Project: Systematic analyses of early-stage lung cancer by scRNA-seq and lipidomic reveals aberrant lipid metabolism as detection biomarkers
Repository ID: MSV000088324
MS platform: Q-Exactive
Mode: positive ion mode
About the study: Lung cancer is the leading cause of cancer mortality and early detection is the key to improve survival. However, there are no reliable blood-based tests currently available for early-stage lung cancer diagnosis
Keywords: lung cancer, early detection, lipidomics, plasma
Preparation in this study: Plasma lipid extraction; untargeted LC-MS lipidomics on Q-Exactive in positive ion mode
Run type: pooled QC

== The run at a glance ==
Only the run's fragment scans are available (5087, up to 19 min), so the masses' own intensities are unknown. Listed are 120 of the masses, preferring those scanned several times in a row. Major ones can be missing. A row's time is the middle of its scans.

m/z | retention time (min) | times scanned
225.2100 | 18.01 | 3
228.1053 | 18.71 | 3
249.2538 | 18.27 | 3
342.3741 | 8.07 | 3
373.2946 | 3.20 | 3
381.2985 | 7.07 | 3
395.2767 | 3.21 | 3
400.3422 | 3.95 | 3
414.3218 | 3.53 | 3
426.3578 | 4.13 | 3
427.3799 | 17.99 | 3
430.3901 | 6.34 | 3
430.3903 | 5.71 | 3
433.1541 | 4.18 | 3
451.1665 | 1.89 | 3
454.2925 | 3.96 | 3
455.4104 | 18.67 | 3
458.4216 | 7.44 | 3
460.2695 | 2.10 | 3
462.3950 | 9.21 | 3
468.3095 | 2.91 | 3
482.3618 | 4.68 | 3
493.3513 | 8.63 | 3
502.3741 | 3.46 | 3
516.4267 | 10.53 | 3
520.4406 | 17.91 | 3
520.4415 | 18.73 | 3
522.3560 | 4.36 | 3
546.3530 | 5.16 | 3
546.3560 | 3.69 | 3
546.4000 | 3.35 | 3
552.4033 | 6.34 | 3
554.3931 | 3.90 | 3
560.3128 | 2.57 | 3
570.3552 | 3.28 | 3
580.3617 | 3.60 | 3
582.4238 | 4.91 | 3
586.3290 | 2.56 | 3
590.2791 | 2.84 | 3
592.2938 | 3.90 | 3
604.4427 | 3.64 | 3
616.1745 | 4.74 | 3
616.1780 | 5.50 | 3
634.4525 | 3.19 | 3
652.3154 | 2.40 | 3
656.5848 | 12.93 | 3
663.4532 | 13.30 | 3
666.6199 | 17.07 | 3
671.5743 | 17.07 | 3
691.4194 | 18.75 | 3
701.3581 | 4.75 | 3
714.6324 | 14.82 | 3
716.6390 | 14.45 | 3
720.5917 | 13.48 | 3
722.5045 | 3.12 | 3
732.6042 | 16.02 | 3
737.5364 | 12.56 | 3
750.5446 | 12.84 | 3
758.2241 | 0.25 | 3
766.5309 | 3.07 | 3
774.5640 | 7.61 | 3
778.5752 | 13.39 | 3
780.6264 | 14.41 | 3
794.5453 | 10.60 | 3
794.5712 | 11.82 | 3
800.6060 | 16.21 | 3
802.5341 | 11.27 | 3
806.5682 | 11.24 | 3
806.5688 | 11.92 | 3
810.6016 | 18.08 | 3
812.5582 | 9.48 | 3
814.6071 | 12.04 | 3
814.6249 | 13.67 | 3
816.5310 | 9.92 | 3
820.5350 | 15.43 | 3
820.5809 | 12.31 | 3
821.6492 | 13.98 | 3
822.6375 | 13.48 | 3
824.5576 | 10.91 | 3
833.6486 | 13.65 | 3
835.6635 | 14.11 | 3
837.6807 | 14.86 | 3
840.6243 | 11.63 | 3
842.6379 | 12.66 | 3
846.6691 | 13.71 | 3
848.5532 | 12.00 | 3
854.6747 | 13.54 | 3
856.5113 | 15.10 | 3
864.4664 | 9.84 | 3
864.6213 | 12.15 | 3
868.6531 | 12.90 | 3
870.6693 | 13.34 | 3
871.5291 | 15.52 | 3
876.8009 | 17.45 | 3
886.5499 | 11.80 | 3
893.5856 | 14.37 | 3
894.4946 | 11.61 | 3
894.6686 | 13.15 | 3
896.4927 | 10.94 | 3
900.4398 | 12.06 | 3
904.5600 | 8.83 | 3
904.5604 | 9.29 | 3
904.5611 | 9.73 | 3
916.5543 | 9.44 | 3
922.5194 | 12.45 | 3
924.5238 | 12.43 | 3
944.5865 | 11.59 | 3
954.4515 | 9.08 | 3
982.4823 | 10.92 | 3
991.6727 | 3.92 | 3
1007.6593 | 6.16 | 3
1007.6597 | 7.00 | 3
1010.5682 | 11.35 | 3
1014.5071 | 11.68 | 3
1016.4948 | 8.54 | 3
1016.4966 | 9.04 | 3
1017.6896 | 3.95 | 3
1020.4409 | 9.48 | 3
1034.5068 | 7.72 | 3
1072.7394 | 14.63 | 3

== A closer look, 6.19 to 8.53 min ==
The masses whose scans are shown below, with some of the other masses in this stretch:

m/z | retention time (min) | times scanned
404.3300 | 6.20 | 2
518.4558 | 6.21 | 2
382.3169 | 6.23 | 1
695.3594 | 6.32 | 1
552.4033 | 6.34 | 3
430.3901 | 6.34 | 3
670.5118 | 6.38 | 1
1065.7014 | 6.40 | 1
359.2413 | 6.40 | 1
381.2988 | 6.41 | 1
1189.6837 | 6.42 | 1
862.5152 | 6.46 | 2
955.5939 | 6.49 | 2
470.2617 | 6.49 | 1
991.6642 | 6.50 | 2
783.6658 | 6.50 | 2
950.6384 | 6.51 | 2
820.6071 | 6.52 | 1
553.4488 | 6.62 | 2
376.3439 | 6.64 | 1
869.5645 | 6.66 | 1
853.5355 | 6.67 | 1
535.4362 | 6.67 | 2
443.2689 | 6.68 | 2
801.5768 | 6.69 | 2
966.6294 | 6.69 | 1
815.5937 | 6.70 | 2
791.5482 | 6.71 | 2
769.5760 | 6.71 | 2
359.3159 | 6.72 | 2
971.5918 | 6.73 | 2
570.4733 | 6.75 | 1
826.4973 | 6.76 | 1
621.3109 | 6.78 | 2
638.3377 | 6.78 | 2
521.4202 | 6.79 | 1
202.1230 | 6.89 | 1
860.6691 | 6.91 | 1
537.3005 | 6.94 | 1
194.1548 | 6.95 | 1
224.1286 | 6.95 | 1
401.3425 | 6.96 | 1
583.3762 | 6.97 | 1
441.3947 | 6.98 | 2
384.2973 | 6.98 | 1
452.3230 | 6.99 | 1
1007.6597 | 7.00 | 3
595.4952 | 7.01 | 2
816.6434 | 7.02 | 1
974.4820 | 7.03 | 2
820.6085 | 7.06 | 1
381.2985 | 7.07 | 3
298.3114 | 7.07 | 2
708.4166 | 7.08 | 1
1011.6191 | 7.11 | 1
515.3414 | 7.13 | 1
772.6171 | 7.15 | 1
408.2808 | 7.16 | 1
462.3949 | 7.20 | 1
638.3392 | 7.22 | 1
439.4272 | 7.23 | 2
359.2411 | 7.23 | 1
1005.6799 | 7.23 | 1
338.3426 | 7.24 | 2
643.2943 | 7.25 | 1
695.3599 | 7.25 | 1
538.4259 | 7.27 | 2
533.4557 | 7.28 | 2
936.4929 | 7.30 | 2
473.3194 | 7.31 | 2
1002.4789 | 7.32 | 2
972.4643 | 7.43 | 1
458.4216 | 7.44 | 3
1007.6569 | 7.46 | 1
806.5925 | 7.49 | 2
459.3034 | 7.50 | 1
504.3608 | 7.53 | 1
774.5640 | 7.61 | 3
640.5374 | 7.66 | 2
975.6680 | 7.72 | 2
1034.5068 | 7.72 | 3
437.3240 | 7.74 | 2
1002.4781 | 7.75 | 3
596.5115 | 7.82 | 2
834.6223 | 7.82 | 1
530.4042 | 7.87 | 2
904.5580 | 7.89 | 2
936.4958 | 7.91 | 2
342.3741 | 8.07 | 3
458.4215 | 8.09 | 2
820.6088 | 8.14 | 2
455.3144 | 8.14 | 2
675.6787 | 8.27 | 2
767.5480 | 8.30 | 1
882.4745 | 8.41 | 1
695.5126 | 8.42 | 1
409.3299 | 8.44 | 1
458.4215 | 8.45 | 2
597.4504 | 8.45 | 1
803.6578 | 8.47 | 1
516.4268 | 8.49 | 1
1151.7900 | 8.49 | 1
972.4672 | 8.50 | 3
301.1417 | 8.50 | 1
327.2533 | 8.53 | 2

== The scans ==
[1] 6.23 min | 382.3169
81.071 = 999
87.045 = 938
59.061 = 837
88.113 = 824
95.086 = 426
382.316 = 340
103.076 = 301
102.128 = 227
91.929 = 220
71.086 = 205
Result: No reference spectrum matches. Ranked ion formulas (unconfirmed): C20H40N5O2+, score 0.32. Small ions: 102.128 C6H16N+, 95.086 C7H11+, 88.113 C5H14N+, 87.045 C4H7O2+, 81.071 C6H9+, 71.086 C5H11+, 59.061 C2H7N2+.

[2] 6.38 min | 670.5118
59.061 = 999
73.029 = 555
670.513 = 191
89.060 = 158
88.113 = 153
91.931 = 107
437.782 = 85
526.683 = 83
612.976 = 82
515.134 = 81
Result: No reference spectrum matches. No formula scored well. Small ions: 89.060 C4H9O2+, 88.113 C5H14N+, 73.029 C3H5O2+, 59.061 C2H7N2+.

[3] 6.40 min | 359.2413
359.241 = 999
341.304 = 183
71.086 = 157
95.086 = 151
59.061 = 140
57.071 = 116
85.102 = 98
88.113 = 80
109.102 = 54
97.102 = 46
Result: Ion C17H36NaO6+, likely [M+Na]+ of C17H36O6; structure open. Estimated probability 0.88. Likely class: Organooxygen compounds. Another ion of the same compound would help confirm this.
Assigned peaks: 57.071 C4H9+; 71.086 C5H11+; 85.102 C6H13+; 95.086 C7H11+; 97.102 C7H13+; 109.102 C8H13+; 359.241 C17H36NaO6+ precursor

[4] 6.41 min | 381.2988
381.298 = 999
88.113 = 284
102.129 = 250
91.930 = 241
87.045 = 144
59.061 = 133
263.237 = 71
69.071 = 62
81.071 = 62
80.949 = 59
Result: Ion formula probably C21H42NaO4+. A better scan would help confirm this.

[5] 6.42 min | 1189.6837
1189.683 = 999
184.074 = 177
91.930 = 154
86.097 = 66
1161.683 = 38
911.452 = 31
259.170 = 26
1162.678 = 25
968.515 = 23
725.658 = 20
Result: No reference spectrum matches. No formula scored well. Neutral losses: HCN to 1162.678. Small ions: 86.097 C5H12N+.

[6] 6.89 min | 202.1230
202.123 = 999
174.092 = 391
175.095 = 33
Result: [M+H]+ of C13H15NO; best candidate, uncertain: 6-ethoxy-2,4-dimethylquinoline, CCOc1ccc2nc(C)cc(C)c2c1. Estimated probability 0.67. Likely class: Quinolines and derivatives.
Assigned peaks: 174.092 C11H12NO+ (loss of C2H4); 202.123 C13H16NO+ precursor
Structure candidates for C13H15NO [M+H]+, most likely first: 6-ethoxy-2,4-dimethylquinoline, CCOc1ccc2nc(C)cc(C)c2c1, p=67%; none of these, p=33%

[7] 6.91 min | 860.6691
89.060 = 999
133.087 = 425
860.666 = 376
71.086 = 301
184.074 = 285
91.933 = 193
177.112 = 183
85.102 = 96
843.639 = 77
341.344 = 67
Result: [M+NH4]+ of C44H90O14; a weak lead is CCCCCCCCCCCCCCCCCCOCCOCCOCCOCCOCCOCCOCCOCCOCCOCCOCCOCCOCCO or something close to it. Estimated probability 0.60.
Assigned peaks: 71.086 C5H11+; 85.102 C6H13+; 89.060 C4H9O2+; 133.087 C6H13O3+; 177.112 C8H17O4+; 341.344 C22H45O2+; 843.639 C44H91O14+ (loss of NH3); 860.666 C44H94NO14+ precursor

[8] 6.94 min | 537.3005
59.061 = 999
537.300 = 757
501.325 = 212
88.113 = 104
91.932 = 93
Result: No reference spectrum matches. No formula scored well. Neutral losses: HCl to 501.325. Small ions: 88.113 C5H14N+, 59.061 C2H7N2+.

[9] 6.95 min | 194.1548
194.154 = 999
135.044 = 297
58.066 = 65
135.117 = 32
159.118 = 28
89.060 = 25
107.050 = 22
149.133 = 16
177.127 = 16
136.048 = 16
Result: Ion C12H20NO+, likely [M+H]+ of C12H19NO; structure open.

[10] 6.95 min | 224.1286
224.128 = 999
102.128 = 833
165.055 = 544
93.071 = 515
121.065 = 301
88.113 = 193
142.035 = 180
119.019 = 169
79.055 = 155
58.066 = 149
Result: The ion is C12H18NO3+. Estimated probability 1.00.
Assigned peaks: 58.066 C3H8N+; 79.055 C6H7+; 88.113 C5H14N+; 93.071 C7H9+; 121.065 C8H9O+; 165.055 C9H9O3+ (loss of C3H9N); 224.128 C12H18NO3+ precursor

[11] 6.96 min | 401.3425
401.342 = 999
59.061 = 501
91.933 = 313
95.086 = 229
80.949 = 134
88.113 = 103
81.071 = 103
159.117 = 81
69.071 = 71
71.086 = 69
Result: The ion is C27H45O2+. A better scan would help confirm this.

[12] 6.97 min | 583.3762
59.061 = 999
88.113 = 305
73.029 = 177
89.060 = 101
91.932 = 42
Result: Ion formula probably C30H57NaO7P+. Another ion of the same compound would help confirm this. Much of the strong signal is not assigned to this ion.

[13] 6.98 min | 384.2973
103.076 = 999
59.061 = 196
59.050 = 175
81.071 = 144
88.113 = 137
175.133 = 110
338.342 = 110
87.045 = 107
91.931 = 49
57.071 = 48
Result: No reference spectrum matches. No formula scored well. Small ions: 88.113 C5H14N+, 87.045 C4H7O2+, 81.071 C6H9+, 59.061 C2H7N2+, 59.050 C3H7O+.

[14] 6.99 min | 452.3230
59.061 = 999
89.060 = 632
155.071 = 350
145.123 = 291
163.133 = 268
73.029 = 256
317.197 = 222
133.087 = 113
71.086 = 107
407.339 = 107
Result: The ion is C22H46NO8+. Estimated probability 0.97.
Assigned peaks: 71.086 C5H11+; 73.029 C3H5O2+; 89.060 C4H9O2+; 133.087 C6H13O3+; 145.123 C8H17O2+; 155.071 C8H11O3+; 163.133 C8H19O3+

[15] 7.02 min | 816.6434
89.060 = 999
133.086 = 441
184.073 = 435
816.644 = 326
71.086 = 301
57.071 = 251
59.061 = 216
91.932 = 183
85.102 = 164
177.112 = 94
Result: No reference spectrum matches. No formula scored well. Small ions: 89.060 C4H9O2+, 85.102 C6H13+, 71.086 C5H11+, 59.061 C2H7N2+, 57.071 C4H9+.

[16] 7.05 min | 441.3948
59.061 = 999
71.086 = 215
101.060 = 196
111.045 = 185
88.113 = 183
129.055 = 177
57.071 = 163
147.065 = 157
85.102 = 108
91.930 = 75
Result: Ion C27H53O4+, likely [M+H]+ of C27H52O4; structure open. Estimated probability 0.90. Likely class: Fatty Acyls.
Assigned peaks: 57.071 C4H9+; 71.086 C5H11+; 85.102 C6H13+; 101.060 C5H9O2+; 111.045 C6H7O2+; 129.055 C6H9O3+; 147.065 C6H11O4+
Structure candidates for C27H52O4 [M+H]+, most likely first: CCCCCCCCCCCCCOC(=O)CCCCC(=O)OCCCCCCCC (in silico), p=14%; none of these, p=86%

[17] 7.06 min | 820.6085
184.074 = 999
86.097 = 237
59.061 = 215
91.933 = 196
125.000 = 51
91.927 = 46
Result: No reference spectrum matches. No formula scored well. Small ions: 86.097 C5H12N+, 59.061 C2H7N2+.

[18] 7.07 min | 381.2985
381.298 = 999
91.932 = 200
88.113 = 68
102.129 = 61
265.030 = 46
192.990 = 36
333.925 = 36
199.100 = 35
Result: Ion formula probably C21H42NaO4+. Another ion of the same compound would help confirm this.

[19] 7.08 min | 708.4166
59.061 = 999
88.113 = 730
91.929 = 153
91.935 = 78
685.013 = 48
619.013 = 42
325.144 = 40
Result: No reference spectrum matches. No formula scored well. Small ions: 88.113 C5H14N+, 59.061 C2H7N2+.

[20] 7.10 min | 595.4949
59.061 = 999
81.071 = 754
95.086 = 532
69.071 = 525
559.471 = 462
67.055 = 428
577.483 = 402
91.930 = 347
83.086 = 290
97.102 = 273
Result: Ion formula probably C36H67O6+. Estimated probability 0.88.
Assigned peaks: 67.055 C5H7+; 69.071 C5H9+; 81.071 C6H9+; 83.086 C6H11+; 95.086 C7H11+; 97.102 C7H13+; 559.471 C36H63O4+ (loss of 2 H2O); 577.483 C36H65O5+ (loss of H2O)

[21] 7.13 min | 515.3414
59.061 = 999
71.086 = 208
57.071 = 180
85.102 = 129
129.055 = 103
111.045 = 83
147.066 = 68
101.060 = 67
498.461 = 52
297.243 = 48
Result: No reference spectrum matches. No formula scored well. Small ions: 85.102 C6H13+, 71.086 C5H11+, 59.061 C2H7N2+, 57.071 C4H9+.

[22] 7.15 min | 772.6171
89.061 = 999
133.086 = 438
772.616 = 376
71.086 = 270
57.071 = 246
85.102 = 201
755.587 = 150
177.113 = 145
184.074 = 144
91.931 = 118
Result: [M+NH4]+ of C40H82O12; a weak lead is CCCCCCCCCCCCCCCCCCOCCOCCOCCOCCOCCOCCOCCOCCOCCOCCOCCO or something close to it. Estimated probability 0.63. Likely class: Organooxygen compounds.
Assigned peaks: 57.071 C4H9+; 71.086 C5H11+; 85.102 C6H13+; 89.061 C4H9O2+; 133.086 C6H13O3+; 177.113 C8H17O4+; 755.587 C40H83O12+ (loss of NH3); 772.616 C40H86NO12+ precursor

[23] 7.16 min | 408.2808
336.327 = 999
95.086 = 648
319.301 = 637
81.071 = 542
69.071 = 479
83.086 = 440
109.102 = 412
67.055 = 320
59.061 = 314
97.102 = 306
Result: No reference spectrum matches. No formula scored well. Small ions: 109.102 C8H13+, 97.102 C7H13+, 95.086 C7H11+, 83.086 C6H11+, 81.071 C6H9+, 69.071 C5H9+, 67.055 C5H7+, 59.061 C2H7N2+.

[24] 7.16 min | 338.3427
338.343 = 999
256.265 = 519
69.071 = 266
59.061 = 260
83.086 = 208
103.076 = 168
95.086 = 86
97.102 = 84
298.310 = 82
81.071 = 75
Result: Ion C22H44NO+, likely [M+H]+ of C22H43NO; structure open. Estimated probability 0.74.
Assigned peaks: 69.071 C5H9+; 81.071 C6H9+; 83.086 C6H11+; 95.086 C7H11+; 97.102 C7H13+; 256.265 C16H34NO+ (loss of C6H10); 298.310 C19H40NO+ (loss of C3H4); 338.343 C22H44NO+ precursor
Structure candidates for C22H43NO [M+H]+, most likely first: N-cyclohexylhexadecanamide, CCCCCCCCCCCCCCCC(=O)NC1CCCCC1, p=37%; none of these, p=63%

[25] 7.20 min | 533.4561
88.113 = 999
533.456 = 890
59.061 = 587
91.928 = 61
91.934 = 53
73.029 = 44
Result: The ion is C32H62NaO4+. Another ion of the same compound would help confirm this. Much of the strong signal is not assigned to this ion.

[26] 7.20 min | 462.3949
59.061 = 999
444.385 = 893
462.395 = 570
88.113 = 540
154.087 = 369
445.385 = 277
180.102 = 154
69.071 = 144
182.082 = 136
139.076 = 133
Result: Ion formula probably C29H52NO3+. A better scan would help confirm this. Estimated probability 0.89.
Assigned peaks: 69.071 C5H9+; 88.113 C5H14N+; 139.076 C8H11O2+; 154.087 C8H12NO2+; 180.102 C10H14NO2+; 182.082 C9H12NO3+; 444.385 C29H50NO2+ (loss of H2O); 462.395 C29H52NO3+ precursor

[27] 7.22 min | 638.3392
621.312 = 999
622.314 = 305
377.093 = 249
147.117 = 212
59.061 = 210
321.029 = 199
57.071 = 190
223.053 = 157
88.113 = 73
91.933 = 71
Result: Ion C33H54NO7P2+, likely [M+NH4]+ of C33H50O7P2; structure open. A better scan would help confirm this. Estimated probability 0.73.
Assigned peaks: 57.071 C4H9+; 147.117 C11H15+; 321.029 C11H15O7P2+; 377.093 C15H23O7P2+; 621.312 C33H51O7P2+ (loss of NH3)
Structure candidates for C33H50O7P2 [M+NH4]+, most likely first: CC(C)(C)c1ccc(OP2OCC3(CO2)COP(=O)(Oc2ccc(C(C)(C)C)cc2C(C)(C)C)OC3)c(C(C)(C)C)c1, p=36%; CC(C)(C)c1ccc(OP2(=O)OCC3(CO2)COP(=O)(c2ccc(C(C)(C)C)cc2C(C)(C)C)OC3)c(C(C)(C)C)c1 (in silico), p=3%; none of these, p=61%

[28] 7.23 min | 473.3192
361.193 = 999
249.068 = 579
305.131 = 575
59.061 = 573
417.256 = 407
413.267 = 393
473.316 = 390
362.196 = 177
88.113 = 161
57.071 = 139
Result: Ion C29H46O3P+, likely [M+H]+ of C29H45O3P; structure open. Estimated probability 0.76. Likely class: Benzene and substituted derivatives. A better scan would help confirm this.
Assigned peaks: 57.071 C4H9+; 249.068 C13H14O3P+; 305.131 C17H22O3P+; 361.193 C21H30O3P+; 417.256 C25H38O3P+ (loss of C4H8); 473.316 C29H46O3P+ precursor
Structure candidates for C29H45O3P [M+H]+, most likely first: bis(2,4-ditert-butylphenyl) methyl phosphite, COP(Oc1ccc(C(C)(C)C)cc1C(C)(C)C)Oc1ccc(C(C)(C)C)cc1C(C)(C)C, p=17%; CC(C)(C)c1ccc(OP(C)(=O)Oc2ccc(C(C)(C)C)cc2C(C)(C)C)c(C(C)(C)C)c1, p=15%; none of these, p=68%

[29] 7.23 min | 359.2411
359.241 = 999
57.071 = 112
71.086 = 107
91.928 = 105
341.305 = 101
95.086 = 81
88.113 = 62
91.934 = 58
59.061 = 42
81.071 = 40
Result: Ion C17H36NaO6+, likely [M+Na]+ of C17H36O6; structure open. Estimated probability 0.88. Likely class: Organooxygen compounds. Another ion of the same compound would help confirm this.
Assigned peaks: 57.071 C4H9+; 71.086 C5H11+; 81.071 C6H9+; 95.086 C7H11+; 359.241 C17H36NaO6+ precursor

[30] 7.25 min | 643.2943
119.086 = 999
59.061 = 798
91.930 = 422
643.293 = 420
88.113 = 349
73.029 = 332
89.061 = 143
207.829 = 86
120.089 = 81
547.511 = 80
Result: Elutes with scan 27, and together they fit one molecule, C33H50O7P2, as [M+NH4]+ there and [M+Na]+ here. So this ion is probably C33H50NaO7P2+.

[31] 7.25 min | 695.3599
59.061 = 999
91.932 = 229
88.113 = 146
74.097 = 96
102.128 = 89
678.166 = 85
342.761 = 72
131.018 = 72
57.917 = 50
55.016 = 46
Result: Ion formula probably C35H57N2O8P2+. Another ion of the same compound would help confirm this. Estimated probability 0.62.
Assigned peaks: 59.061 C2H7N2+; 74.097 C4H12N+; 88.113 C5H14N+; 102.128 C6H16N+

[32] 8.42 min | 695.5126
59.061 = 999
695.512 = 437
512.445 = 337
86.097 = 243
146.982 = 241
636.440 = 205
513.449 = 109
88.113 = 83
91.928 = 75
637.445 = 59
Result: Ion C37H73N2NaO6P+, likely [M+Na]+ of C37H73N2O6P; structure open. Estimated probability 0.79.
Assigned peaks: 59.061 C2H7N2+; 86.097 C5H12N+; 88.113 C5H14N+; 636.440 C34H64NNaO6P+ (loss of C3H9N); 695.512 C37H73N2NaO6P+ precursor

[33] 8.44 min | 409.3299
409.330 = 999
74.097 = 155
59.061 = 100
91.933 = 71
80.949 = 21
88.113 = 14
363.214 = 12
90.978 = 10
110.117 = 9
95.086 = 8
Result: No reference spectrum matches. No formula scored well. Small ions: 88.113 C5H14N+, 74.097 C4H12N+, 59.061 C2H7N2+.

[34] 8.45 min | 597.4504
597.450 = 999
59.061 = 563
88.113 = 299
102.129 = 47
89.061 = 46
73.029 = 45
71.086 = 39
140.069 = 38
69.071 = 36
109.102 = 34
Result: Ion formula probably C36H62NaO5+. Another ion of the same compound would help confirm this.

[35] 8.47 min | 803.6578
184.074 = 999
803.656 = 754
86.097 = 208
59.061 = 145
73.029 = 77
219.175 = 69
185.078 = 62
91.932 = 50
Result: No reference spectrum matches. No formula scored well. Small ions: 86.097 C5H12N+, 73.029 C3H5O2+, 59.061 C2H7N2+.

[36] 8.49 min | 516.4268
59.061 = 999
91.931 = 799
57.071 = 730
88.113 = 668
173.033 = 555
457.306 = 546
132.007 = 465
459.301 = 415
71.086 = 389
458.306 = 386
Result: The ion is C29H58NO6+. A better scan would help confirm this.

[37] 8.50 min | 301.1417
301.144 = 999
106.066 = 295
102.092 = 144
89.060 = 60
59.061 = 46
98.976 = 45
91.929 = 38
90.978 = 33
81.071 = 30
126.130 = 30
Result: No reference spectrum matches. No formula scored well. Small ions: 126.130 C8H16N+, 89.060 C4H9O2+, 81.071 C6H9+, 59.061 C2H7N2+.

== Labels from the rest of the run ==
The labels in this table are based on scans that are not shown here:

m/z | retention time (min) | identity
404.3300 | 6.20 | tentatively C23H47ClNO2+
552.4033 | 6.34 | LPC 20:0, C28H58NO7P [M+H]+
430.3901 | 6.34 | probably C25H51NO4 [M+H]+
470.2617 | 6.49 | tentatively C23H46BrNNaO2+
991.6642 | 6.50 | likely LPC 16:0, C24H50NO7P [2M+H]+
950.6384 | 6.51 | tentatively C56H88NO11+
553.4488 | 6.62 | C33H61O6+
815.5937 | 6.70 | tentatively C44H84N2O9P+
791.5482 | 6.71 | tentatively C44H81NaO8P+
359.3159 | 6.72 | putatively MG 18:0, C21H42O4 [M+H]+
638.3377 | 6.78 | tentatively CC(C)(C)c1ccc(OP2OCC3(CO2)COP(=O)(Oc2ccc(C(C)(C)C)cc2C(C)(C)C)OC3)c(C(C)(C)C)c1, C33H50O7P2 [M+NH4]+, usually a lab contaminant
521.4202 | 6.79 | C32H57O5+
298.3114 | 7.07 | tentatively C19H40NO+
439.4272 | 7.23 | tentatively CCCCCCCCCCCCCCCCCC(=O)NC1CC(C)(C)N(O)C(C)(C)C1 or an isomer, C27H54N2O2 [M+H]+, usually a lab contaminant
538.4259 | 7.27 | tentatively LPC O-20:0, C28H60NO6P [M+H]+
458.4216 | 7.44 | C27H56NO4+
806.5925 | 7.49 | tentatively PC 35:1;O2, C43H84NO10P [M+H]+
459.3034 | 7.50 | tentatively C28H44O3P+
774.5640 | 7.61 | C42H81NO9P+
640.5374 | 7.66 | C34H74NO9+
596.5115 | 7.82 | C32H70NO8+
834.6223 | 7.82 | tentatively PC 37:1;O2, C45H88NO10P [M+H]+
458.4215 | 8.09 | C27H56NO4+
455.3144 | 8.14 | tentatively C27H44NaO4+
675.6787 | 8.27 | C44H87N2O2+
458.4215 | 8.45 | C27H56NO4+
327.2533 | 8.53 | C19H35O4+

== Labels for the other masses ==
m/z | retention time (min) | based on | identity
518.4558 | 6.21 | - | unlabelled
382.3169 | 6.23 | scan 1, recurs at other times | unlabelled (perhaps background, or a peak's tail)
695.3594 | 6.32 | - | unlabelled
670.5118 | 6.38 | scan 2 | unlabelled
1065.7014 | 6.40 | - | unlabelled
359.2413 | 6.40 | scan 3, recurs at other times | probably C17H36O6 [M+Na]+ (perhaps background, or a peak's tail)
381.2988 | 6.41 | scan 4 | tentatively C21H42NaO4+
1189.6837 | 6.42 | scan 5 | unlabelled
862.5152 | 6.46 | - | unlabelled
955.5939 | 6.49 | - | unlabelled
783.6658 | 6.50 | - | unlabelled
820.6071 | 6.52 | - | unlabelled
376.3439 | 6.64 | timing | probably [M+NH4]+ of the molecule that gives 359.3159 (putatively MG 18:0)
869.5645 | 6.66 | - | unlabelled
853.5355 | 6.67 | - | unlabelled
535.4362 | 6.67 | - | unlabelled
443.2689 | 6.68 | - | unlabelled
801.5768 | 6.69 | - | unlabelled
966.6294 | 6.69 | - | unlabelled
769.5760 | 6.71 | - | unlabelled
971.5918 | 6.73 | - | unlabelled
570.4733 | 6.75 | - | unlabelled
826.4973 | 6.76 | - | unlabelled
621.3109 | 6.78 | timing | probably [M+H]+ of the molecule that gives 638.3377 (C33H50O7P2), usually a lab contaminant
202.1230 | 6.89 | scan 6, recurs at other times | tentatively 6-ethoxy-2,4-dimethylquinoline, C13H15NO [M+H]+ (perhaps background, or a peak's tail)
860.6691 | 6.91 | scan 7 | tentatively CCCCCCCCCCCCCCCCCCOCCOCCOCCOCCOCCOCCOCCOCCOCCOCCOCCOCCOCCO or an isomer, C44H90O14 [M+NH4]+, usually a lab contaminant
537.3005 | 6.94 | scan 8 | unlabelled
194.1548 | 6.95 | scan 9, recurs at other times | probably C12H19NO [M+H]+ (perhaps background, or a peak's tail)
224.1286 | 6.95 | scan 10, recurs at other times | C12H18NO3+ (perhaps background, or a peak's tail)
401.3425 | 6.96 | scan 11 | probably C27H45O2+
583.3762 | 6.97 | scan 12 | tentatively C30H57NaO7P+ (the spectrum may be mixed)
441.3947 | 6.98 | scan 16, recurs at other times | probably C27H52O4 [M+H]+ (perhaps background, or a peak's tail)
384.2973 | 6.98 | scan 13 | unlabelled
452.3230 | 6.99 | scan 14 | C22H46NO8+
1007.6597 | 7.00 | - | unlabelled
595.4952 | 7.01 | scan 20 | tentatively C36H67O6+
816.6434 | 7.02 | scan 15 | unlabelled
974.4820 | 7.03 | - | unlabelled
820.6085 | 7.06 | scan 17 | unlabelled
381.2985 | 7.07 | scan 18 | tentatively C21H42NaO4+
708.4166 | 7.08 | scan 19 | unlabelled
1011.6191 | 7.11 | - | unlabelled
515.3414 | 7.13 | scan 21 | unlabelled
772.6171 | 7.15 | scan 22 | tentatively CCCCCCCCCCCCCCCCCCOCCOCCOCCOCCOCCOCCOCCOCCOCCOCCOCCO or an isomer, C40H82O12 [M+NH4]+, usually a lab contaminant
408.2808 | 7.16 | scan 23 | unlabelled
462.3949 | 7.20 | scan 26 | tentatively C29H52NO3+
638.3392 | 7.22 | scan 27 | probably C33H50O7P2 [M+NH4]+
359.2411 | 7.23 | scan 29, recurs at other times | probably C17H36O6 [M+Na]+ (perhaps background, or a peak's tail)
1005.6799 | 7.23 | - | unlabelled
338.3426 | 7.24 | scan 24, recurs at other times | probably C22H43NO [M+H]+ (perhaps background, or a peak's tail)
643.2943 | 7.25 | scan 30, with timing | probably [M+Na]+ of the molecule that gives 638.3392 (C33H50O7P2)
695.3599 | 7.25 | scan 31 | tentatively C35H57N2O8P2+
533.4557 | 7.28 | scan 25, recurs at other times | probably C32H62NaO4+ (the spectrum may be mixed) (perhaps background, or a peak's tail)
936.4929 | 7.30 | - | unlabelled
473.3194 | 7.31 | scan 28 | probably C29H45O3P [M+H]+
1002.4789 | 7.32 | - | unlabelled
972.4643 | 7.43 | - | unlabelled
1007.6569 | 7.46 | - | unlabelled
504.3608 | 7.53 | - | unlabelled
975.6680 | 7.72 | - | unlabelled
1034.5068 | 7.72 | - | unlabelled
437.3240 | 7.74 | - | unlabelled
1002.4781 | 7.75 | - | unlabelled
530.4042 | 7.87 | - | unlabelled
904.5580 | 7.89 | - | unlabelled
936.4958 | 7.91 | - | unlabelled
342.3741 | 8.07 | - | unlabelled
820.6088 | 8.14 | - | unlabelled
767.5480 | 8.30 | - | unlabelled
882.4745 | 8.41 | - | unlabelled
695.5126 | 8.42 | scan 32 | probably C37H73N2O6P [M+Na]+
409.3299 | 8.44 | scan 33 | unlabelled
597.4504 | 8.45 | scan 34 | tentatively C36H62NaO5+
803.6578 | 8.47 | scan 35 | unlabelled
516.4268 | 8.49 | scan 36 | probably C29H58NO6+
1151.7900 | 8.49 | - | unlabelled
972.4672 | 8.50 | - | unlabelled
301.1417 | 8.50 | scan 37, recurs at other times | unlabelled (perhaps background, or a peak's tail)

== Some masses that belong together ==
- At 6.72 min, 2 masses probably come from one molecule, putatively MG 18:0 (C21H42O4): 359.3159 [M+H]+ and 376.3439 [M+NH4]+.
- At 6.78 min, 2 masses probably come from one molecule, tentatively CC(C)(C)c1ccc(OP2OCC3(CO2)COP(=O)(Oc2ccc(C(C)(C)C)cc2C(C)(C)C)OC3)c(C(C)(C)C)c1 (C33H50O7P2), usually a lab contaminant: 638.3377 [M+NH4]+ and 621.3109 [M+H]+.
- At 7.22 min, 2 masses probably come from one molecule, C33H50O7P2: 638.3392 [M+NH4]+ and 643.2943 [M+Na]+.